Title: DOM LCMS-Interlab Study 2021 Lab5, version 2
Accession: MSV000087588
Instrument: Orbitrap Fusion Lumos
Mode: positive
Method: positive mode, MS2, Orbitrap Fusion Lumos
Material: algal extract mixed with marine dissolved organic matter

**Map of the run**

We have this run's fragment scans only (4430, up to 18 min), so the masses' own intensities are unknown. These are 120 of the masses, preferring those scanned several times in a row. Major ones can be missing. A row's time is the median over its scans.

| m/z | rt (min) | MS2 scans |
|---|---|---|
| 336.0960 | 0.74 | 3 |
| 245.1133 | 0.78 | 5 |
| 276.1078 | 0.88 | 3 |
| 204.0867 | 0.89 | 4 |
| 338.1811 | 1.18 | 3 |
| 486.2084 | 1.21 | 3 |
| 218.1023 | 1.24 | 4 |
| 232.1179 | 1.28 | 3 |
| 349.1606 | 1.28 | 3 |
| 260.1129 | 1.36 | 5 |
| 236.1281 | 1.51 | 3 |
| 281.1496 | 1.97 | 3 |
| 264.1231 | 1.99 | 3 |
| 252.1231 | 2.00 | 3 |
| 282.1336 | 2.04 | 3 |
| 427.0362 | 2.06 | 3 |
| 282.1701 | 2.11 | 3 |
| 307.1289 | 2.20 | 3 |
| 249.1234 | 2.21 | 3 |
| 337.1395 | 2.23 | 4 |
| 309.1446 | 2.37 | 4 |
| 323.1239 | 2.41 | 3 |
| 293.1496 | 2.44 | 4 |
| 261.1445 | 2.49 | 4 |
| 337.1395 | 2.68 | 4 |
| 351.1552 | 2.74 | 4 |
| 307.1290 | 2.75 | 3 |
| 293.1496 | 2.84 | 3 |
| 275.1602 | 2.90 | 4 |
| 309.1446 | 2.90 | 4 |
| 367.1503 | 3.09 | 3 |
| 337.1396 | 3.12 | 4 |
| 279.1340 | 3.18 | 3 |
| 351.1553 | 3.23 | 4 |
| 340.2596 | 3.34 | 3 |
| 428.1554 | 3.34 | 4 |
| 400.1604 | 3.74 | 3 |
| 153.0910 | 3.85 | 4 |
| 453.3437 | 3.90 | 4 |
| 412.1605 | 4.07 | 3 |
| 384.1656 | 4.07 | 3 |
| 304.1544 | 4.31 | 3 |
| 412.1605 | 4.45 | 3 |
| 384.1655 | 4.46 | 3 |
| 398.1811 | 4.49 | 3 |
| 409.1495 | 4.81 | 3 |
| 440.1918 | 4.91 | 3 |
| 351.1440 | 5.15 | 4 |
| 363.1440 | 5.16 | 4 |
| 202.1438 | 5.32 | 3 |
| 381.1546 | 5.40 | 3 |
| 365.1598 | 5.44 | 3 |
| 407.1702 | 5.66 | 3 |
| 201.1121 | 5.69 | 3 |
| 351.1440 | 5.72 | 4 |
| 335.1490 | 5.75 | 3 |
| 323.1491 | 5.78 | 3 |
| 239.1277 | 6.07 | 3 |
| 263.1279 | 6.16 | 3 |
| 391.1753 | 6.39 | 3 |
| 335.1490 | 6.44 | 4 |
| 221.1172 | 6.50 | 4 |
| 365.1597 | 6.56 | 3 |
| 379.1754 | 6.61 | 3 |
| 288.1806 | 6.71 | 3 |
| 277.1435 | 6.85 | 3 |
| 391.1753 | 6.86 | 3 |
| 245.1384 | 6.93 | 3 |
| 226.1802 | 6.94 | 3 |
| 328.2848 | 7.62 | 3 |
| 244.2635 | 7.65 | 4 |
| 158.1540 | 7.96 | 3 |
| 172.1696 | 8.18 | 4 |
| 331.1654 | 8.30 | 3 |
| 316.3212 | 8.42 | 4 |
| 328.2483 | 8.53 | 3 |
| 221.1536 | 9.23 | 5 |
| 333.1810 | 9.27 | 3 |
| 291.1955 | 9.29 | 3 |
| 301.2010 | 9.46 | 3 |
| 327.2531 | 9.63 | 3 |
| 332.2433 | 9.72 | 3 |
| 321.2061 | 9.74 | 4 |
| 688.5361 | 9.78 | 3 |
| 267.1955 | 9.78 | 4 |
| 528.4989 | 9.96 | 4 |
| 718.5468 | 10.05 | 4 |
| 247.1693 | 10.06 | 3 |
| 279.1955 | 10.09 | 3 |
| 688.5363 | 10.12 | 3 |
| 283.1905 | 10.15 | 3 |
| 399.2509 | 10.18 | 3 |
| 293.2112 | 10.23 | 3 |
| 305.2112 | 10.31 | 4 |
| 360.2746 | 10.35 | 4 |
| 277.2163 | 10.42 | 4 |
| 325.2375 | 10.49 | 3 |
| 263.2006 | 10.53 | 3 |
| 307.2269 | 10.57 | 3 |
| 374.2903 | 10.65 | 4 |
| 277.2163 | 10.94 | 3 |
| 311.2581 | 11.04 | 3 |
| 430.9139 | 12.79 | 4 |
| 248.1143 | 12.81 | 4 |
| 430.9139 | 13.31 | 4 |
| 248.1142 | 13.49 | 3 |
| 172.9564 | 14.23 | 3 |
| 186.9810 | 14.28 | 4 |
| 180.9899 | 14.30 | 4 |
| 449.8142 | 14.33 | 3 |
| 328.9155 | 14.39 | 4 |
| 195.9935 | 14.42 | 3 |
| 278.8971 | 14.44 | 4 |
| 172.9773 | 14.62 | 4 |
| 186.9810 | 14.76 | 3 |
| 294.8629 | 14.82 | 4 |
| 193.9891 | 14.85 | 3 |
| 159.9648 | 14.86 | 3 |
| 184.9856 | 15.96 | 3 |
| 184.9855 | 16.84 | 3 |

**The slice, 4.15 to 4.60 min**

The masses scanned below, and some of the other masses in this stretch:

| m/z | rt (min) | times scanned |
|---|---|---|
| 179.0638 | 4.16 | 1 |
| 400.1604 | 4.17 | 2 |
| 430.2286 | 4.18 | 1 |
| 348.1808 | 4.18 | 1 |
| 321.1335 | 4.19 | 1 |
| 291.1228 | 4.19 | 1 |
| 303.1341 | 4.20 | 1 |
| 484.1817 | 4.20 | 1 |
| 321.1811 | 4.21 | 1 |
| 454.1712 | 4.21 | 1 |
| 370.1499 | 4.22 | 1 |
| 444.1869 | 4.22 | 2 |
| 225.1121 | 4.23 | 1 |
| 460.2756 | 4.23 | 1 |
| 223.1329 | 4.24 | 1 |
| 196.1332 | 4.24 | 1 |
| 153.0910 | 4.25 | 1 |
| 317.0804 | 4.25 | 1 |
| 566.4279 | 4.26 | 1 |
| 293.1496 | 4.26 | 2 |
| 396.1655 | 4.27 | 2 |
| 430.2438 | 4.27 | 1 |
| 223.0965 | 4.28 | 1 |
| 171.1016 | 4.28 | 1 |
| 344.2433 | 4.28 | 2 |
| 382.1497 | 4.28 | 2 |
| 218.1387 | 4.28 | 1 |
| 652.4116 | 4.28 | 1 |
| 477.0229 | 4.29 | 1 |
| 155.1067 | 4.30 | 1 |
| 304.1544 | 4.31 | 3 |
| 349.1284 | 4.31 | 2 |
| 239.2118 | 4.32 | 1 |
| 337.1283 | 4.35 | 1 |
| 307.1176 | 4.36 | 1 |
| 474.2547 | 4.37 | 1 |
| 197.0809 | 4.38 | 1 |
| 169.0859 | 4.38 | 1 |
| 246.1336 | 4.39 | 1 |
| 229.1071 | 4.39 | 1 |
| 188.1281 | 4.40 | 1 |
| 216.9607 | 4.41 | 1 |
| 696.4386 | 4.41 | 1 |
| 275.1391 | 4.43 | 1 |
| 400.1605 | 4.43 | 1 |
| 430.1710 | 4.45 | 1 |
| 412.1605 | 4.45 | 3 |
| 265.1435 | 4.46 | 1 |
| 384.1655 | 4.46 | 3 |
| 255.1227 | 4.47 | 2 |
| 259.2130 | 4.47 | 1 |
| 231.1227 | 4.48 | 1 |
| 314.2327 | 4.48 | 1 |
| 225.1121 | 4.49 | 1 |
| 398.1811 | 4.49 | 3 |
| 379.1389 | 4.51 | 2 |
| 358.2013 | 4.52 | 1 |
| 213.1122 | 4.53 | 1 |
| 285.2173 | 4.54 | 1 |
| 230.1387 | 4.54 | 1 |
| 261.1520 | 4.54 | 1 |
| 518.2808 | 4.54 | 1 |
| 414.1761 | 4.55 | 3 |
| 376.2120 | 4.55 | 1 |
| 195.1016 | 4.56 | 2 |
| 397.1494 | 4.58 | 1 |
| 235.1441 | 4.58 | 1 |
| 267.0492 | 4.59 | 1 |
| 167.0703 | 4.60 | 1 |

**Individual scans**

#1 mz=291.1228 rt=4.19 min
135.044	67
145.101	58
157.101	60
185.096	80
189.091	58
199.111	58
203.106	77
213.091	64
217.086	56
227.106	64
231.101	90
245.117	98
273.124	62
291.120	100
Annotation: The ion is C16H19O5+. (p = 1.00)

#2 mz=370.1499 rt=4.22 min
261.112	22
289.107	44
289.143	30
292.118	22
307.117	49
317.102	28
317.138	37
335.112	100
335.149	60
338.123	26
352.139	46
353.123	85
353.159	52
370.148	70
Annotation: The ion is C17H24NO8+. (p = 0.99)

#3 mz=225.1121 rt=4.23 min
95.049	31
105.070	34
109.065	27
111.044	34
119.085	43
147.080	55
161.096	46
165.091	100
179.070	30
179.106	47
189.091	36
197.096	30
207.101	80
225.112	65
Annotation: The ion is C12H17O4+. (p = 1.00)

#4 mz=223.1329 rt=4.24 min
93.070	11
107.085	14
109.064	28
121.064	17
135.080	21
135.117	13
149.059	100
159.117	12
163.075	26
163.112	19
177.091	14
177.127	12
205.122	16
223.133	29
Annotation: The ion is C13H19O3+. Possibly formed in the source. (p = 1.00)

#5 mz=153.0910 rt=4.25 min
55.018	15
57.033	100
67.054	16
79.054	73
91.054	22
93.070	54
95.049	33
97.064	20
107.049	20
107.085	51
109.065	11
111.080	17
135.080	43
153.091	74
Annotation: The ion is C9H13O2+. (p = 1.00)

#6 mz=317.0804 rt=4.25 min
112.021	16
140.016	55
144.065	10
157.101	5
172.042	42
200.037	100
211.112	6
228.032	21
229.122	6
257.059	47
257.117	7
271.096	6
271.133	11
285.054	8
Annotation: Ion C12H17N2O6S+, likely [M+H]+ of C12H16N2O6S; structure open. (p = 0.89)

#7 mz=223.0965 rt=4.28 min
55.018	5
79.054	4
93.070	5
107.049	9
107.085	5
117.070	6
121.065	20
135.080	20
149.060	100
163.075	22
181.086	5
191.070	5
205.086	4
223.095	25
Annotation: The ion is C12H15O4+. (p = 1.00)

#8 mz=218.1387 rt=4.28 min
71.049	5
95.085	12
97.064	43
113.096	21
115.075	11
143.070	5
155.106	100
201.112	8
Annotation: The ion is C10H20NO4+. (p = 1.00)

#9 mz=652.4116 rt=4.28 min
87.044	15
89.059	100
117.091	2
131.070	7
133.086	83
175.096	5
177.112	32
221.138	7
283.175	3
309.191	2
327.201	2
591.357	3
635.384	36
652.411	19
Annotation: [M+NH4]+ of C28H58O15. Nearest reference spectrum HO-PEG14-OH, OCCOCCOCCOCCOCCOCCOCCOCCOCCOCCOCCOCCOCCOCCO; the fit is partial, so an isomer is as likely.

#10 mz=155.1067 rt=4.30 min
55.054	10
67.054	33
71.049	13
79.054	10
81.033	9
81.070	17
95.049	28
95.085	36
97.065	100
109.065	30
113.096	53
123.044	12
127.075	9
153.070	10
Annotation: The ion is C9H15O2+. (p = 1.00)

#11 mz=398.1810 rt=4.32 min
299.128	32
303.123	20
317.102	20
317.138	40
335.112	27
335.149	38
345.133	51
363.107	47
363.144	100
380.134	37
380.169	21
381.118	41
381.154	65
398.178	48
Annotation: The ion is C19H28NO8+. (p = 1.00)

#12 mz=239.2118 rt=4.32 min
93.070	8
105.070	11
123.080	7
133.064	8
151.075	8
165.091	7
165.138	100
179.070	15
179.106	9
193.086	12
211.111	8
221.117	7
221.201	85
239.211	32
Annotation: Ion C14H27N2O+, likely [M+H]+ of C14H26N2O; structure open. (p = 0.78)

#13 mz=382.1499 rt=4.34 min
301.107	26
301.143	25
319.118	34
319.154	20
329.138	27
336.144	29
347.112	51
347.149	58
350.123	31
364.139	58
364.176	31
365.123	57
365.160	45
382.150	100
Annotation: The ion is C18H24NO8+. (p = 0.97)

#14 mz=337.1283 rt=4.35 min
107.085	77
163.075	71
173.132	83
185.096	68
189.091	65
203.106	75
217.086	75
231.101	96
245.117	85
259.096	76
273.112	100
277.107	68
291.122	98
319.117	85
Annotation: Ion C17H21O7+, likely [M+H]+ of C17H20O7; structure open. (p = 0.77)

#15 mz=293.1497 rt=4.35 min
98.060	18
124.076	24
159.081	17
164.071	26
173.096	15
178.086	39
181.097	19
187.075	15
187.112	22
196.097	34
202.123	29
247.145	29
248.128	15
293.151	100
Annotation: Losses from the precursor: CH3NO to 248.128. Fragments with one fitting formula: 124.076 C7H10NO+, 98.060 C5H8NO+.

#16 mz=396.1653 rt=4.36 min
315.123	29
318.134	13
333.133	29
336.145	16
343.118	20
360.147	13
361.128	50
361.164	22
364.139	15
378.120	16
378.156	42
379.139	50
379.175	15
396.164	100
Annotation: The ion is C19H26NO8+. (p = 1.00)

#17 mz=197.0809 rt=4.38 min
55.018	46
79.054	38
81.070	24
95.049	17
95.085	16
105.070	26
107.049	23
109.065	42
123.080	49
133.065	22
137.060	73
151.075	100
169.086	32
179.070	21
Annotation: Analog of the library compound (CC(C(=O)O)=C1CCC2(C)CCC(=O)C(C)C2C1=O); mass difference -68.0626, -C5H8. That gives C10H12O4 ([M+H]+). The link is tentative.

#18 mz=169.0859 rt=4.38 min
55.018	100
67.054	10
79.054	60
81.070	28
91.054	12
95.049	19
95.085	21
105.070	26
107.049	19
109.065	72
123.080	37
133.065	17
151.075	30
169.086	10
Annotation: The ion is C9H13O3+. (p = 1.00)

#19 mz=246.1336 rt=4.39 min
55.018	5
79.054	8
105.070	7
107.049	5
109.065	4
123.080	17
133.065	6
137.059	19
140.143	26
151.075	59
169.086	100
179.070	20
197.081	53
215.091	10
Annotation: The ion is C11H20NO5+. (p = 1.00)

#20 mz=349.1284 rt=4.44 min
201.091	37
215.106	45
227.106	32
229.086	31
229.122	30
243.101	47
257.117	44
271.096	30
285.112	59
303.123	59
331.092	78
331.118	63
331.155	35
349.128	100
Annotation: Ion C18H21O7+, likely [M+H]+ of C18H20O7; structure open. (p = 0.79)

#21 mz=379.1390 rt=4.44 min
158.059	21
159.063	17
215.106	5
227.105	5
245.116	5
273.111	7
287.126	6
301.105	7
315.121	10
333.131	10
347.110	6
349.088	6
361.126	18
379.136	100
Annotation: Losses from the precursor: CH2O2 + H2O to 315.121. Fragments with one fitting formula: 158.059 C10H8NO+.

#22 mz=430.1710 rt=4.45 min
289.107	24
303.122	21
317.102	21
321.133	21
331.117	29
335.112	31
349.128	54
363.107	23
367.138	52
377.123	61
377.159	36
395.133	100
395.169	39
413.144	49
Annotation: The ion is C19H28NO10+. (p = 1.00)

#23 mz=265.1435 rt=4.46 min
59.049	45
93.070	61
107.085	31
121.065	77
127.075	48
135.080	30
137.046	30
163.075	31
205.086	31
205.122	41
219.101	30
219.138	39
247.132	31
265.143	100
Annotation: The ion is C15H21O4+. (p = 1.00)

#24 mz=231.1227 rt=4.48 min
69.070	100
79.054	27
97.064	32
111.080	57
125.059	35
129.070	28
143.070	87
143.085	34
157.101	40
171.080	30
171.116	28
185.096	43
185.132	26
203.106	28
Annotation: The ion is C11H19O5+. This ion alone may not settle the call. (p = 0.94)

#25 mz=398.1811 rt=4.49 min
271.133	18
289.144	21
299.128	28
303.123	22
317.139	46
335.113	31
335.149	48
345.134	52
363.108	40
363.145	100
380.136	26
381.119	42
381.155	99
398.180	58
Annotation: Ion C19H28NO8+, likely [M+NH4]+ of C19H24O8; structure open.

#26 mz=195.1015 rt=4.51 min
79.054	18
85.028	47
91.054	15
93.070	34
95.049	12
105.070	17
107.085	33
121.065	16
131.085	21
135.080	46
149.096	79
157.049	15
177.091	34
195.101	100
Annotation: The ion is C11H15O3+. (p = 1.00)

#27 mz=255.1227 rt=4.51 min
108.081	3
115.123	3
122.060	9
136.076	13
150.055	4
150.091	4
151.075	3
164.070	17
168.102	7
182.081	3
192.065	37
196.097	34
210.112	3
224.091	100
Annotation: Probably not a sample metabolite as such: calcium adduct ion, CaC7H23N2O5+. (p = 0.51)

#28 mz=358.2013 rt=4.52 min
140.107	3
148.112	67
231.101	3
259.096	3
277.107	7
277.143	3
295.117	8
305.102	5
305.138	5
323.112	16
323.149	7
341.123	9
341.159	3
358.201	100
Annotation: Best ion formula, uncertain: C21H28NO4+. This ion alone may not settle the call. (p = 0.64)

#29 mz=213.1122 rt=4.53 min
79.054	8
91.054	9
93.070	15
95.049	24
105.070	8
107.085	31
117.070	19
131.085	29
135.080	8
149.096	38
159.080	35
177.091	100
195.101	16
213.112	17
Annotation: The ion is C11H17O4+. (p = 1.00)

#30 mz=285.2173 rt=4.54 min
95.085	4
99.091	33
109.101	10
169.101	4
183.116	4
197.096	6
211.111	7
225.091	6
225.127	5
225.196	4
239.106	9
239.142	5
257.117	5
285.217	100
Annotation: The ion is C15H29N2O3+. This scan alone may not settle the call.

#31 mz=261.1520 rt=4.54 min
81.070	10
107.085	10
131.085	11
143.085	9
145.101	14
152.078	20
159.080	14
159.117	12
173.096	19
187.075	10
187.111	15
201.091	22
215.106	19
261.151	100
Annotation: Fragments with one fitting formula: 81.070 C6H9+.

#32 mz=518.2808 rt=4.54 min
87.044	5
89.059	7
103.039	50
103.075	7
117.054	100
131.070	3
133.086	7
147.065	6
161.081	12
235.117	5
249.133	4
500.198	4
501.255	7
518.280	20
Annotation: [M+NH4]+ of C21H40O13; a weak lead is COC(=O)COCCOCCOCCOCCOCCOCCOCCOCCOCC(=O)O or something close to it. (p = 0.51).
Chance of each structure for C21H40O13 [M+NH4]+:
  COC(=O)COCCOCCOCCOCCOCCOCCOCCOCCOCC(=O)O: 35%
  something else: 65%

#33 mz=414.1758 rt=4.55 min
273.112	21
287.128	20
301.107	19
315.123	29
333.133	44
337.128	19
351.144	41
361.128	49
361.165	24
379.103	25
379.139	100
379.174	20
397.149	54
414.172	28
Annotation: The ion is C19H28NO9+. (p = 1.00)

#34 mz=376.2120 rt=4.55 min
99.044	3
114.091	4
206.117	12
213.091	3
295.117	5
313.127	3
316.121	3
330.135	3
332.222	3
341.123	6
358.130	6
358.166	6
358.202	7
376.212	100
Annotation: Best ion formula, uncertain: C21H30NO5+. This scan alone may not settle the call. (p = 0.82)

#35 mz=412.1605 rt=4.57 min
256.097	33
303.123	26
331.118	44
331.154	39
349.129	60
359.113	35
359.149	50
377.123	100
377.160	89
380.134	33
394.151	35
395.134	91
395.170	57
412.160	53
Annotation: Best ion formula, uncertain: C19H26NO9+.

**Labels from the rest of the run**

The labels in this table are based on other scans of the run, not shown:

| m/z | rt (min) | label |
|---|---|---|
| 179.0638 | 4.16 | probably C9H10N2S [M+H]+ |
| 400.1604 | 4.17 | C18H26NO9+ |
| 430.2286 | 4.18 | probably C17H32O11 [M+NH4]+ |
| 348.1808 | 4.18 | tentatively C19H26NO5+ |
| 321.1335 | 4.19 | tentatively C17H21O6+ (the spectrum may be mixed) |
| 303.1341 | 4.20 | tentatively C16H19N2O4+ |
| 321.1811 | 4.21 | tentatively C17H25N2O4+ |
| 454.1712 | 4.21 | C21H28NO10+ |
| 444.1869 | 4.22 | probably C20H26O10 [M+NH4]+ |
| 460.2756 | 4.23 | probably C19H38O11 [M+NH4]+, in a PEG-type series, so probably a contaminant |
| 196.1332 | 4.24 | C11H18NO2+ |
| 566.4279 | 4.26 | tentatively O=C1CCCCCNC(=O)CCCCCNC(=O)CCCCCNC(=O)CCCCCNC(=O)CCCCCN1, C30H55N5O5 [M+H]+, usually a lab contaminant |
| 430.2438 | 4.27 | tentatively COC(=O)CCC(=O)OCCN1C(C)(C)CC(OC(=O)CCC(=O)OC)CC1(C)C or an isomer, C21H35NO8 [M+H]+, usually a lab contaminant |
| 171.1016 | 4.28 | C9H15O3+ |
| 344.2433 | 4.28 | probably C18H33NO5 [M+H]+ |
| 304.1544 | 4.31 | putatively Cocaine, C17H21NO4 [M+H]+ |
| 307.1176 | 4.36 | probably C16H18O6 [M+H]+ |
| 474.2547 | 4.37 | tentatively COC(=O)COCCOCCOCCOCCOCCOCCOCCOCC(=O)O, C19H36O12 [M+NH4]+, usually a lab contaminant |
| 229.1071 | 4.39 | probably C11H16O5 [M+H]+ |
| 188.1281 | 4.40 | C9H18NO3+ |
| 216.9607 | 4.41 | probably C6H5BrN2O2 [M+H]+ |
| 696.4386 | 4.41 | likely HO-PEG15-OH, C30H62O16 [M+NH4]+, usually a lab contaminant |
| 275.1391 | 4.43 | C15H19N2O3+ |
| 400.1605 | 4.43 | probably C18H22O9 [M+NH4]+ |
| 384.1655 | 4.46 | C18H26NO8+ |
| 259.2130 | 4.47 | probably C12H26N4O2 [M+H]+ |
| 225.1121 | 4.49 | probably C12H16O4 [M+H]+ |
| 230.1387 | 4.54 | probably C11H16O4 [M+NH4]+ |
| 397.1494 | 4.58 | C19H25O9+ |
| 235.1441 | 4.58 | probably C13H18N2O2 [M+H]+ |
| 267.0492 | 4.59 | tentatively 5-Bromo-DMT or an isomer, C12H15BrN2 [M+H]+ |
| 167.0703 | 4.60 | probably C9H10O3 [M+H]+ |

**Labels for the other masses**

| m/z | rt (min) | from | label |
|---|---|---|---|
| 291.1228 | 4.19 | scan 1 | C16H19O5+ |
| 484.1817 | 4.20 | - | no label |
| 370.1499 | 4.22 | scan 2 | C17H24NO8+ |
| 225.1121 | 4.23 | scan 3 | C12H17O4+ |
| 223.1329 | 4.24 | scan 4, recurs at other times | C13H19O3+ (perhaps background, or a peak's tail) |
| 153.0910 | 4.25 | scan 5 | C9H13O2+ |
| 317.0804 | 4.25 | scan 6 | probably C12H16N2O6S [M+H]+ |
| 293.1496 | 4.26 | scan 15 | no label |
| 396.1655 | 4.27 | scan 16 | C19H26NO8+ |
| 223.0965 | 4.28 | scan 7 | C12H15O4+ |
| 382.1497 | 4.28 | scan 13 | C18H24NO8+ |
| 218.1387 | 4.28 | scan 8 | C10H20NO4+ |
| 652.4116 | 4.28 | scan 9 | tentatively HO-PEG14-OH or an isomer, C28H58O15 [M+NH4]+, usually a lab contaminant |
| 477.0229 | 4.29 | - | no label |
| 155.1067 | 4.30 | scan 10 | C9H15O2+ |
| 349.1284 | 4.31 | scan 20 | probably C18H20O7 [M+H]+ |
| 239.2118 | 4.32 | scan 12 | probably C14H26N2O [M+H]+ |
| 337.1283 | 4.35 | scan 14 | probably C17H20O7 [M+H]+ |
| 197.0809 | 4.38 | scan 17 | probably C10H12O4 [M+H]+ |
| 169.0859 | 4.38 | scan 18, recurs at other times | C9H13O3+ (perhaps background, or a peak's tail) |
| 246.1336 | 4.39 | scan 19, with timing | probably [M+NH4]+ of the molecule that gives 229.1071 (C11H16O5) |
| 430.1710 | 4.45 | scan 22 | C19H28NO10+ |
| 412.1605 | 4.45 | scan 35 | tentatively C19H26NO9+ |
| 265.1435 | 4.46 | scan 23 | C15H21O4+ |
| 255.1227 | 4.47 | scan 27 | probably a calcium adduct ion |
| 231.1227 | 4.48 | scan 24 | probably C11H19O5+ |
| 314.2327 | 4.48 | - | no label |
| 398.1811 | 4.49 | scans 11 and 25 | probably C19H24O8 [M+NH4]+ |
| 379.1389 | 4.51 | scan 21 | no label |
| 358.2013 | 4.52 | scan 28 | tentatively C21H28NO4+ |
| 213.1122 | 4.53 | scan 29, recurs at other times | C11H17O4+ (perhaps background, or a peak's tail) |
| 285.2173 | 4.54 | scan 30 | probably C15H29N2O3+ |
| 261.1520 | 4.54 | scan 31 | no label |
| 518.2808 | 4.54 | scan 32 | tentatively COC(=O)COCCOCCOCCOCCOCCOCCOCCOCCOCC(=O)O or an isomer, C21H40O13 [M+NH4]+, usually a lab contaminant |
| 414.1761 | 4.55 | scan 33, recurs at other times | C19H28NO9+ (perhaps background, or a peak's tail) |
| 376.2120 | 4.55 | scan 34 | tentatively C21H30NO5+ |
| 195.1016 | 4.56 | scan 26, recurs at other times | C11H15O3+ (perhaps background, or a peak's tail) |

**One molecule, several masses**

- At 4.39 min, 2 masses probably come from one molecule, C11H16O5: 229.1071 [M+H]+ and 246.1336 [M+NH4]+.